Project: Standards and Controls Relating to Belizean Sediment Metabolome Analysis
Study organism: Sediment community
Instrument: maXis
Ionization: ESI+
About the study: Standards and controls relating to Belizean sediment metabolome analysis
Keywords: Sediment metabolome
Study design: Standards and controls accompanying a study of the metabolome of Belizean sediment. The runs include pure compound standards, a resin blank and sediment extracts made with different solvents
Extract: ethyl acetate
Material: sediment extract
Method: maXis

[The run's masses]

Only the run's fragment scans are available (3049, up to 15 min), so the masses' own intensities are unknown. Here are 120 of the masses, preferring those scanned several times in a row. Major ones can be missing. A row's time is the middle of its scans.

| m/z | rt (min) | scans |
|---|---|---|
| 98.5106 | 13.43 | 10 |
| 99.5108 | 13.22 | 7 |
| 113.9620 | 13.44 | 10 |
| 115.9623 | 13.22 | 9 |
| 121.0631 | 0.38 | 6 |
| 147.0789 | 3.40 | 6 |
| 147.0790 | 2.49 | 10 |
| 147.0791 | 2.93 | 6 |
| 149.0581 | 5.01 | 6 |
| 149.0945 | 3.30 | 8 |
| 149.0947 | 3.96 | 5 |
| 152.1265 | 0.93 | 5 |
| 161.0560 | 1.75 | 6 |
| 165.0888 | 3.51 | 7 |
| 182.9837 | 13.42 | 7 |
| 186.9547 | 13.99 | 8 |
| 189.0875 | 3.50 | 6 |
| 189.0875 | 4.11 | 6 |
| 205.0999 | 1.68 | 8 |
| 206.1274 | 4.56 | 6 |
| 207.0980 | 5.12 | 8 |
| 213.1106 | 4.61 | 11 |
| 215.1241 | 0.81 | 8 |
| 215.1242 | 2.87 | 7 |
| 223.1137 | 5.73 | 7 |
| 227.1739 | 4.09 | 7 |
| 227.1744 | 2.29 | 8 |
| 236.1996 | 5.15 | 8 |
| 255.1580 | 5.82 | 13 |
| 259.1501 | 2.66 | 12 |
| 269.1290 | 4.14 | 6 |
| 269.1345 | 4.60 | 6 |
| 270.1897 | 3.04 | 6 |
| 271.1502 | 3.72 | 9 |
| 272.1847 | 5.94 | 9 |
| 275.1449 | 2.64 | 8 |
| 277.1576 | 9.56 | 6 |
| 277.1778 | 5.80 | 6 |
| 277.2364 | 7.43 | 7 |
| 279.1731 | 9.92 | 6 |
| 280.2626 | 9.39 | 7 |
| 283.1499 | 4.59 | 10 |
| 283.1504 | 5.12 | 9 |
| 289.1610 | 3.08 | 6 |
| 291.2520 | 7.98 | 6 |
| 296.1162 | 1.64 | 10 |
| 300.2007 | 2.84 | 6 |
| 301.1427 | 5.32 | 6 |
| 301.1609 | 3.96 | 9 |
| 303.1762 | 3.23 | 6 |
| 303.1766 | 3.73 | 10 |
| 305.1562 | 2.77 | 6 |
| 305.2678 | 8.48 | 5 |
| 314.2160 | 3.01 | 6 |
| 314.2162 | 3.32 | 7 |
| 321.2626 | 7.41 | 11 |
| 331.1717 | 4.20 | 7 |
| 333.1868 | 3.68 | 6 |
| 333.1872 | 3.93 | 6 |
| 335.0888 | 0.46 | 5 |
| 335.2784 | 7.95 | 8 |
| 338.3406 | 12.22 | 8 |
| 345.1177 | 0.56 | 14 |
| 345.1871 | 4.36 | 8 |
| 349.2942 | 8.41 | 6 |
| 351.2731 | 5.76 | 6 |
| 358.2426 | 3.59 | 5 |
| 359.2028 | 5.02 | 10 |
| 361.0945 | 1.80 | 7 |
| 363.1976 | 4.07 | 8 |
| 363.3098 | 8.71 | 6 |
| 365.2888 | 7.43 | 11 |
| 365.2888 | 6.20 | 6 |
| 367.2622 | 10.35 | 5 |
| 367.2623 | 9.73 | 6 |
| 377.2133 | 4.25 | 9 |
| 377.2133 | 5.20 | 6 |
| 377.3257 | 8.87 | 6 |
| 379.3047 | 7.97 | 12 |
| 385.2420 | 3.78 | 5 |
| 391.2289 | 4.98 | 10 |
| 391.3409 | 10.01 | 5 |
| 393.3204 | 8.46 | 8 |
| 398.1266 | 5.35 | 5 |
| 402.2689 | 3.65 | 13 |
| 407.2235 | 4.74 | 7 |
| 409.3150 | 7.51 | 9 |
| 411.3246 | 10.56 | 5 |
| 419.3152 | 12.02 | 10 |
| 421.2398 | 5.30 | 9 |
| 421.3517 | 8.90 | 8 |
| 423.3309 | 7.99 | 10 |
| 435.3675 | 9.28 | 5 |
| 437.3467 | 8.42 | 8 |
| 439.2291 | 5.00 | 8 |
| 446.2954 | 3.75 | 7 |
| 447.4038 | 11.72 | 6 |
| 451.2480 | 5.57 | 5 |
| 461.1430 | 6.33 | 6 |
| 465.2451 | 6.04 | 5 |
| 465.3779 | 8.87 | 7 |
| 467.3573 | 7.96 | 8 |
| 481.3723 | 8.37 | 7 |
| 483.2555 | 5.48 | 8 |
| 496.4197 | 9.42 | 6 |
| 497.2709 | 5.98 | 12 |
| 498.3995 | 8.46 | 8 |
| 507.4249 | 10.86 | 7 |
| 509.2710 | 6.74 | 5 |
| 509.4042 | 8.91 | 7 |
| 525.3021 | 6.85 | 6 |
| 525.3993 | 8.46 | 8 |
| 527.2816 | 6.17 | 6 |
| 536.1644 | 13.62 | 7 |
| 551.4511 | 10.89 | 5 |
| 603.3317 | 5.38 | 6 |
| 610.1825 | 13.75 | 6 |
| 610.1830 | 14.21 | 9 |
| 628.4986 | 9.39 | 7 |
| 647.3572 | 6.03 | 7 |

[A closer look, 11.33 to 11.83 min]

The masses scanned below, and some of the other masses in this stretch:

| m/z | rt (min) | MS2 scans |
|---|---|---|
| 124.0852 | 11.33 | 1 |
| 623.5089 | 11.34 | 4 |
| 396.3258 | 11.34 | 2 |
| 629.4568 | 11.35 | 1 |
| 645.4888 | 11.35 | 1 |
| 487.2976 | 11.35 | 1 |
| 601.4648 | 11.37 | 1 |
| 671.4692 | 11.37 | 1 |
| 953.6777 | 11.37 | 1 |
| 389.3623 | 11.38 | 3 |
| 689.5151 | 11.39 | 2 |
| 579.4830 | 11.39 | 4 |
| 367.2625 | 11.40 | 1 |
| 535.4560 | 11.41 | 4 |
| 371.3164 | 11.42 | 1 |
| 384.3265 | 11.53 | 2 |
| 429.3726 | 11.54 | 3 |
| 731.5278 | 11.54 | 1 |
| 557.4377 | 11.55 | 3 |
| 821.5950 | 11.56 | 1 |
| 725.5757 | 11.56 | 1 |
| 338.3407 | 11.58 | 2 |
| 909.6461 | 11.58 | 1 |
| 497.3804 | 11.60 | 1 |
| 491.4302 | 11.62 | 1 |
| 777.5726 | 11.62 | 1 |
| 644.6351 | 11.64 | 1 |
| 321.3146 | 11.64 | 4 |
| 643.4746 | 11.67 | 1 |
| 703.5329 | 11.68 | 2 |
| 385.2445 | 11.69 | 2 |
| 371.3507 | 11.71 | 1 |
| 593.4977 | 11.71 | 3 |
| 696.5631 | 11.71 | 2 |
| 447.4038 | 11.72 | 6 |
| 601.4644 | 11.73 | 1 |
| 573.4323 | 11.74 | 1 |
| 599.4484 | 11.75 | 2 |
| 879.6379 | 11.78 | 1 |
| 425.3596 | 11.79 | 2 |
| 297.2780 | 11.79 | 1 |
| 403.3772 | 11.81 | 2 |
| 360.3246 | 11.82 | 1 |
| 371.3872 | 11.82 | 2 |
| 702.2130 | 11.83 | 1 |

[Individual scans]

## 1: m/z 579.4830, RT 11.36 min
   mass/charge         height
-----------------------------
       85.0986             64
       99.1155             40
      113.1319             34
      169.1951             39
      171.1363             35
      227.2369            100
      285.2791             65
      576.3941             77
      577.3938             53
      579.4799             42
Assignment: Low-mass fragments fit 113.1319 C8H17+, 99.1155 C7H15+.

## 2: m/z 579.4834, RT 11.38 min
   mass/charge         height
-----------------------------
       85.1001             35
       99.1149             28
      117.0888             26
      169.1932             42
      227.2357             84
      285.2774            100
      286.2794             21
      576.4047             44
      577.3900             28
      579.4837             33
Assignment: Low-mass fragments fit 169.1932 C12H25+, 85.1001 C6H13+.

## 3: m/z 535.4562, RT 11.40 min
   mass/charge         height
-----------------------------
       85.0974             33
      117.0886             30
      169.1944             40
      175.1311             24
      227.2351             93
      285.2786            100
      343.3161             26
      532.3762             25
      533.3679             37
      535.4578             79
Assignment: Low-mass fragments fit 169.1944 C12H25+.

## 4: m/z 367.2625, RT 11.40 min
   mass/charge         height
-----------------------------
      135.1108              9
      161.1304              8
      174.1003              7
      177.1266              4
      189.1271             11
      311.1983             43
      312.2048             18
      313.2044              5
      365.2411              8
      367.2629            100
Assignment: Precursor loses C4H8 to 311.1983.

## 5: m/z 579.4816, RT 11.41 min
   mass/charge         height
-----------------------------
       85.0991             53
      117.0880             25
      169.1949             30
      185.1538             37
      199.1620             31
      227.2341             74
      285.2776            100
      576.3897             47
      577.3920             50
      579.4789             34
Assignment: Ion formula probably C32H67O8+. Much of the strong signal is not assigned to this ion.

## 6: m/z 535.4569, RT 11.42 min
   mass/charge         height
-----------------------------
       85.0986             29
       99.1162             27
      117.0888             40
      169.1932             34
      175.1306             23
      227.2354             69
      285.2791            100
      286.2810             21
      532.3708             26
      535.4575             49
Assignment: Low-mass fragments fit 169.1932 C12H25+, 99.1162 C7H15+.

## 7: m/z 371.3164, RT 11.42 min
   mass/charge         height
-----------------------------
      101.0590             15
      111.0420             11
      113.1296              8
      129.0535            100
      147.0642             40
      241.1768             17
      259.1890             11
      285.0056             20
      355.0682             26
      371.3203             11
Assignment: [M+H]+ of C22H42O4; best candidate, uncertain: Di(2-ethylhexyl) adipate, CCCCC(CC)COC(=O)CCCCC(=O)OCC(CC)CCCC. (p = 0.58). Likely class: Fatty Acyls. A better scan would help confirm this.
Annotated peaks:
101.0590 C5H9O2+
129.0535 C6H9O3+
147.0642 C6H11O4+
259.1890 C14H27O4+
Chance of each structure for C22H42O4 [M+H]+:
Di(2-ethylhexyl) adipate, CCCCC(CC)COC(=O)CCCCC(=O)OCC(CC)CCCC (0.58)
bis(2,2,4-trimethylpentyl) hexanedioate, CC(C)CC(C)(C)COC(=O)CCCCC(=O)OCC(C)(C)CC(C)C (0.04)
Dioctyl adipate, CCCCCCCCOC(=O)CCCCC(=O)OCCCCCCCC (0.03)
other (0.35)

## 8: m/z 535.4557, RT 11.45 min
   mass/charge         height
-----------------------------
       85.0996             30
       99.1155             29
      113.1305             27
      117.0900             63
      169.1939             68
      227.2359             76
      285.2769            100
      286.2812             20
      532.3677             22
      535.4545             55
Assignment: Formula candidates: C30H63O7+ 0.64. Top candidate: [M+H]+ of C30H62O7. Assuming C30H63O7+: fragment formulas: 285.2769 C18H37O2+, 227.2359 C15H31O+, 169.1939 C12H25+, 117.0900 C6H13O2+, 99.1155 C7H15+.

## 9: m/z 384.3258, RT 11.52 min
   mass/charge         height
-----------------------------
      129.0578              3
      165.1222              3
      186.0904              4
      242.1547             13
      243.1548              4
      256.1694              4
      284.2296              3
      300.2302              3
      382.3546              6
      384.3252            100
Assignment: Low-mass fragments fit 165.1222 C6H17N2O3+.

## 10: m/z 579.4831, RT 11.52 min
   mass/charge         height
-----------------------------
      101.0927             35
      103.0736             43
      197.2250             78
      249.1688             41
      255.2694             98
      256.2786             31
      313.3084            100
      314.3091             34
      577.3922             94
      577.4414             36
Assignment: No annotation.

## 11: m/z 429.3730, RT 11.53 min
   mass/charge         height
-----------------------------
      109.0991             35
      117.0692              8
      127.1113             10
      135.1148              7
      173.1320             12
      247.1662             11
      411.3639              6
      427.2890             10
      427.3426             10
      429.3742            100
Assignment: Low-mass fragments fit 173.1320 C13H17+, 127.1113 C8H15O+, 117.0692 C9H9+.

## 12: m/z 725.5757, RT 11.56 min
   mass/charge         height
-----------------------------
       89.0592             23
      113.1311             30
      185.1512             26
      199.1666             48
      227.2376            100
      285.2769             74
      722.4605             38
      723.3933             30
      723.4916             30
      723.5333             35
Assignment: Low-mass fragments fit 113.1311 C8H17+, 89.0592 C4H9O2+. Possible markers: 89.0592 (polyethylene glycol unit).

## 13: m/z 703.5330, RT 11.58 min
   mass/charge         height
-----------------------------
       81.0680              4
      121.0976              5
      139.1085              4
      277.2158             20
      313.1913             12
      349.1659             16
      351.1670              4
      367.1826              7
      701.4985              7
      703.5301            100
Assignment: No confident match or formula.

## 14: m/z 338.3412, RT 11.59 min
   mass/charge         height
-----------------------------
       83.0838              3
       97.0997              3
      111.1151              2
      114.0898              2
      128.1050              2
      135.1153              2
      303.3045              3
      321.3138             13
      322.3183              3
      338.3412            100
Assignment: Tentatively the lipid FA 22:1 amide (C22H43NO, [M+H]+). (p = 0.51).
Annotated peaks:
97.0997 C7H13+
111.1151 C8H15+
114.0898 C6H12NO+
135.1153 C10H15+
321.3138 C22H41O+ (NH3 lost)
338.3412 precursor

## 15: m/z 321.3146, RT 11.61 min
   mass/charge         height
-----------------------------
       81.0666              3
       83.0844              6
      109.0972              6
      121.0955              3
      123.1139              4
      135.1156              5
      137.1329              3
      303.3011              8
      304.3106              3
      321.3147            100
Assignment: Appears at about the same time as scan 14, and the two masses fit one molecule, C22H43NO, as [M+H]+ there and [M+H-NH3]+ here. That would make the ion C22H41O+.

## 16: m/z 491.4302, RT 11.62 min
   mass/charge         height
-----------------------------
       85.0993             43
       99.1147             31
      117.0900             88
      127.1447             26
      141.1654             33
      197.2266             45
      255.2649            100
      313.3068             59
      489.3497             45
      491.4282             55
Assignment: Low-mass fragments fit 117.0900 C6H13O2+.

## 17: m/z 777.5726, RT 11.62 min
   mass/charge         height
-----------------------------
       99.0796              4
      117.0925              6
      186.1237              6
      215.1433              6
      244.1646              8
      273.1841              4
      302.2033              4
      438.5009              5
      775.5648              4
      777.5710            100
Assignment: Low-mass fragments fit 99.0796 C6H11O+.

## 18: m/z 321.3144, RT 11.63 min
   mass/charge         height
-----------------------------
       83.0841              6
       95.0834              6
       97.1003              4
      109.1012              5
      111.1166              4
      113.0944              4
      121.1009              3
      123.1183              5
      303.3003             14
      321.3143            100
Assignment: Elutes with scan 14, and the two masses fit one molecule, C22H43NO, as [M+H]+ there and [M+H-NH3]+ here. The ion is then C22H41O+.

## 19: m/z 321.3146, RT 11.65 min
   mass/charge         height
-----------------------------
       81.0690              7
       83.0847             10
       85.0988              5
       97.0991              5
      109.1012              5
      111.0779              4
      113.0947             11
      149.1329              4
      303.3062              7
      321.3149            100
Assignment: Comes out with scan 14, and together they fit one molecule, C22H43NO, as [M+H]+ there and [M+H-NH3]+ here. Without that clue: Low-mass fragments fit 83.0847 C6H11+, 81.0690 C6H9+. Formula candidates: C22H41O+ 0.49.

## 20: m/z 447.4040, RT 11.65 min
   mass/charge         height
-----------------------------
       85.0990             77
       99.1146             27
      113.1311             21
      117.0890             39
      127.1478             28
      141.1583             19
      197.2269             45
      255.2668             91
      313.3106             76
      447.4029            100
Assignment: C26H55O5+; most likely C26H54O5 as [M+H]+. No structure assigned.

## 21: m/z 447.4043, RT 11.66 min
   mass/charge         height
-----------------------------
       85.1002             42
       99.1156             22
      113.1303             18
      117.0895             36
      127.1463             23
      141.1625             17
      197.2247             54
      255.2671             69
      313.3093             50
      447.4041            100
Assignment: Low-mass fragments fit 141.1625 C10H21+, 99.1156 C7H15+, 85.1002 C6H13+. Formula candidates: C26H55O5+ 0.40.

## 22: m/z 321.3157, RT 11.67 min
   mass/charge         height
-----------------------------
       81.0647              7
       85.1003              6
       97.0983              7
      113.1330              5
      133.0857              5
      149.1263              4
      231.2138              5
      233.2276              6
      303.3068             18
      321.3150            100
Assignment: Comes out with scan 14, and the two masses fit one molecule, C22H43NO, as [M+H]+ there and [M+H-NH3]+ here. Going by this scan only: Low-mass fragments fit 85.1003 C6H13+.

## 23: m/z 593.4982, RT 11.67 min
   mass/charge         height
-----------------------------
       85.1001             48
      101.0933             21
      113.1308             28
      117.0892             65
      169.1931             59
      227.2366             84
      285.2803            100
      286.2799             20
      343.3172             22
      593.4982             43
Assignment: Low-mass fragments fit 85.1001 C6H13+.

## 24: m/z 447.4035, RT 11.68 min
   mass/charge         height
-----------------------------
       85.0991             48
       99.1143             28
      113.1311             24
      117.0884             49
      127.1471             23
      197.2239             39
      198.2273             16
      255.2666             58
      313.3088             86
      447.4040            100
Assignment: Low-mass fragments fit 127.1471 C9H19+, 113.1311 C8H17+.

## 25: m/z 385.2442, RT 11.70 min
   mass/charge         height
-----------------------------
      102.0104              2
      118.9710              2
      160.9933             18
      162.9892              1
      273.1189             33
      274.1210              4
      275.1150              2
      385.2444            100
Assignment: C19H37N4S2+; most likely C19H36N4S2 as [M+H]+. No structure assigned. (p = 0.83).
Annotated peaks:
273.1189 C11H21N4S2+
385.2444 precursor
Chance of each structure for C19H36N4S2 [M+H]+:
4,6-bis(octylsulfanyl)-1,3,5-triazin-2-amine, CCCCCCCCSc1nc(N)nc(SCCCCCCCC)n1 (0.23)
6-(dioctylamino)-1H-1,3,5-triazine-2,4-dithione, CCCCCCCCN(CCCCCCCC)c1nc(=S)[nH]c(=S)[nH]1 (0.09)
CCCCC(CC)CSc1nc(N)nc(SCC(CC)CCCC)n1 (in silico) (0.07)
6-[bis(2-ethylhexyl)amino]-1H-1,3,5-triazine-2,4-dithione, CCCCC(CC)CN(CC(CC)CCCC)c1nc(=S)[nH]c(=S)[nH]1 (0.03)
other (0.58)

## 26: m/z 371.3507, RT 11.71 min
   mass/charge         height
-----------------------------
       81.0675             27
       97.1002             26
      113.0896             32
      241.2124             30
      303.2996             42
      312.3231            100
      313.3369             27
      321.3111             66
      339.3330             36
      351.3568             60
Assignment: Ion formula probably C23H47O3+. A better scan would help confirm this. Much of the strong signal is not assigned to this ion.

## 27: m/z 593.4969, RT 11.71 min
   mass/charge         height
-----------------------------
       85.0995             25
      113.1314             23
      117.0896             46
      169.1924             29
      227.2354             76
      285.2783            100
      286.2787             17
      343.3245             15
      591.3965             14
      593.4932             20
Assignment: Low-mass fragments fit 113.1314 C8H17+.

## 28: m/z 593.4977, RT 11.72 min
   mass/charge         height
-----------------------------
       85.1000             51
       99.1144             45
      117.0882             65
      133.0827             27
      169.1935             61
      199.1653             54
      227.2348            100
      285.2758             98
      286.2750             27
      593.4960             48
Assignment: Ion formula probably C33H69O8+.

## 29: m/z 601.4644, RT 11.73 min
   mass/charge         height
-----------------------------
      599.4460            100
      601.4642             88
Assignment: Formula candidates: C32H66NaO8+ 0.25.

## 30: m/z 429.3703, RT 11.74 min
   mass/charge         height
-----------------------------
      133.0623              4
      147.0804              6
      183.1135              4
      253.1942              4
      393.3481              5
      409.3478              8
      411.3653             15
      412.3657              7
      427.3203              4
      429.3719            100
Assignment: Precursor loses 2 H2O to 393.3481.

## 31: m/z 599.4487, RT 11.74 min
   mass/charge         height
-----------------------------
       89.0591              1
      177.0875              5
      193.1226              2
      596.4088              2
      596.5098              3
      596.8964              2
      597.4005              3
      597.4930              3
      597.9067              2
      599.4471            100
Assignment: Low-mass fragments fit 89.0591 C4H9O2+. Possible markers: 89.0591 (polyethylene glycol unit).

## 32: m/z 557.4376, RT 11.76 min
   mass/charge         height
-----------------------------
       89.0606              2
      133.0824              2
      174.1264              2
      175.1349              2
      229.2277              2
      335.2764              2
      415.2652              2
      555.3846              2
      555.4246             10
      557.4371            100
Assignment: Low-mass fragments fit 174.1264 C12H16N+.

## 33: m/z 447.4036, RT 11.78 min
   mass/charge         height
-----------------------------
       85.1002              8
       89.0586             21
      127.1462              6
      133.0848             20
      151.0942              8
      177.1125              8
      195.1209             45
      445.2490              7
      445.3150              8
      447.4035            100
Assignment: Ion formula probably C26H55O5+. (p = 0.57).
Annotated peaks:
85.1002 C6H13+
195.1209 C8H19O5+
Chance of each structure for C26H54O5 [M+H]+:
2-[2-[2-(2-octadecoxyethoxy)ethoxy]ethoxy]ethanol, CCCCCCCCCCCCCCCCCCOCCOCCOCCOCCO (0.29)
other (0.71)

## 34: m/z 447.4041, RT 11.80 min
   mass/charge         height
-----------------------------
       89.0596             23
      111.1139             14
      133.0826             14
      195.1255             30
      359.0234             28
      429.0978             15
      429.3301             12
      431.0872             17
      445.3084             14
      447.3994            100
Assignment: Ion formula probably C26H55O5+. A better scan would help confirm this. Much of the strong signal is not assigned to this ion.

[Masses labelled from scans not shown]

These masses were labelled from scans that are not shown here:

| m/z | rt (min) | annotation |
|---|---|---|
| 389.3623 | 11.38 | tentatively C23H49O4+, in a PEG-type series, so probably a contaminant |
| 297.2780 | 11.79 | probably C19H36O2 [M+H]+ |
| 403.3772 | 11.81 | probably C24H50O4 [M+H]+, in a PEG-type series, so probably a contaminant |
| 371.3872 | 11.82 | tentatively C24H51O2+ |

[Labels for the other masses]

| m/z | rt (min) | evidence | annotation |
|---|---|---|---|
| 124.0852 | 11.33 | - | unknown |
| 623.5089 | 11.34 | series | likely an ethoxylated polymer, in a series with steps of C2H4O |
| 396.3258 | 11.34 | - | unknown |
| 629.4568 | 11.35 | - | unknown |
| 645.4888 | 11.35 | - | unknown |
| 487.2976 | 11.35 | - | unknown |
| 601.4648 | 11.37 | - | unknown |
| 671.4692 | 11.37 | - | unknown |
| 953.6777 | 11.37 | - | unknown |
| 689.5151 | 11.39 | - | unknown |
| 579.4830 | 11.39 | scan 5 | tentatively C32H67O8+ (the spectrum may be mixed), in a PEG-type series, so probably a contaminant |
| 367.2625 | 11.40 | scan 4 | unknown |
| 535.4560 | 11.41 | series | likely an ethoxylated polymer, in a series with steps of C2H4O |
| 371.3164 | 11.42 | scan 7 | tentatively Di(2-ethylhexyl) adipate, C22H42O4 [M+H]+, usually a lab contaminant |
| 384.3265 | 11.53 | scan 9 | unknown |
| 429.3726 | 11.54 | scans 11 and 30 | unknown |
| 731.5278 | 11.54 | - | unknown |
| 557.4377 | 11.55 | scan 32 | unknown |
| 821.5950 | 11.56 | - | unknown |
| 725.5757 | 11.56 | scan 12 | unknown |
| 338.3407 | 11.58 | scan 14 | tentatively FA 22:1 amide, C22H43NO [M+H]+, usually a lab contaminant |
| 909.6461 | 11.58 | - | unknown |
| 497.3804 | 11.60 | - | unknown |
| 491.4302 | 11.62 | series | likely an ethoxylated polymer, in a series with steps of C2H4O |
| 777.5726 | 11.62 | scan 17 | unknown |
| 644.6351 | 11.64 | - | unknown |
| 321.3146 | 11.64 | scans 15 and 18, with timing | probably [M+H-NH3]+ of the molecule that gives 338.3407 (tentatively FA 22:1 amide), usually a lab contaminant |
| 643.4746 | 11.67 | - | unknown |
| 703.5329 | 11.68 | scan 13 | unknown |
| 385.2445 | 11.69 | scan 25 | probably C19H36N4S2 [M+H]+ |
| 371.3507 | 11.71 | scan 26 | tentatively C23H47O3+ (the spectrum may be mixed) |
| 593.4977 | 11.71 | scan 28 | tentatively C33H69O8+ |
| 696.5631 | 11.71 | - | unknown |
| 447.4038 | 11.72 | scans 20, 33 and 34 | probably C26H54O5 [M+H]+, in a PEG-type series, so probably a contaminant |
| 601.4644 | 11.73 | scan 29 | unknown |
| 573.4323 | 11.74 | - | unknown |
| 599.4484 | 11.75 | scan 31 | unknown |
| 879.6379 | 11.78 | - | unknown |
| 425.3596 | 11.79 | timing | probably [M+Na]+ of the molecule that gives 403.3772 (C24H50O4), in a PEG-type series, so probably a contaminant |
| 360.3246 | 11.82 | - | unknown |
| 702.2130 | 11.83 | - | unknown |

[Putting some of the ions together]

- At 11.58 min, 2 masses probably come from one molecule, tentatively FA 22:1 amide (C22H43NO), usually a lab contaminant: 338.3407 [M+H]+ and 321.3146 [M+H-NH3]+.
- At 11.81 min, 2 masses probably come from one molecule, C24H50O4, in a PEG-type series, so probably a contaminant: 403.3772 [M+H]+ and 425.3596 [M+Na]+.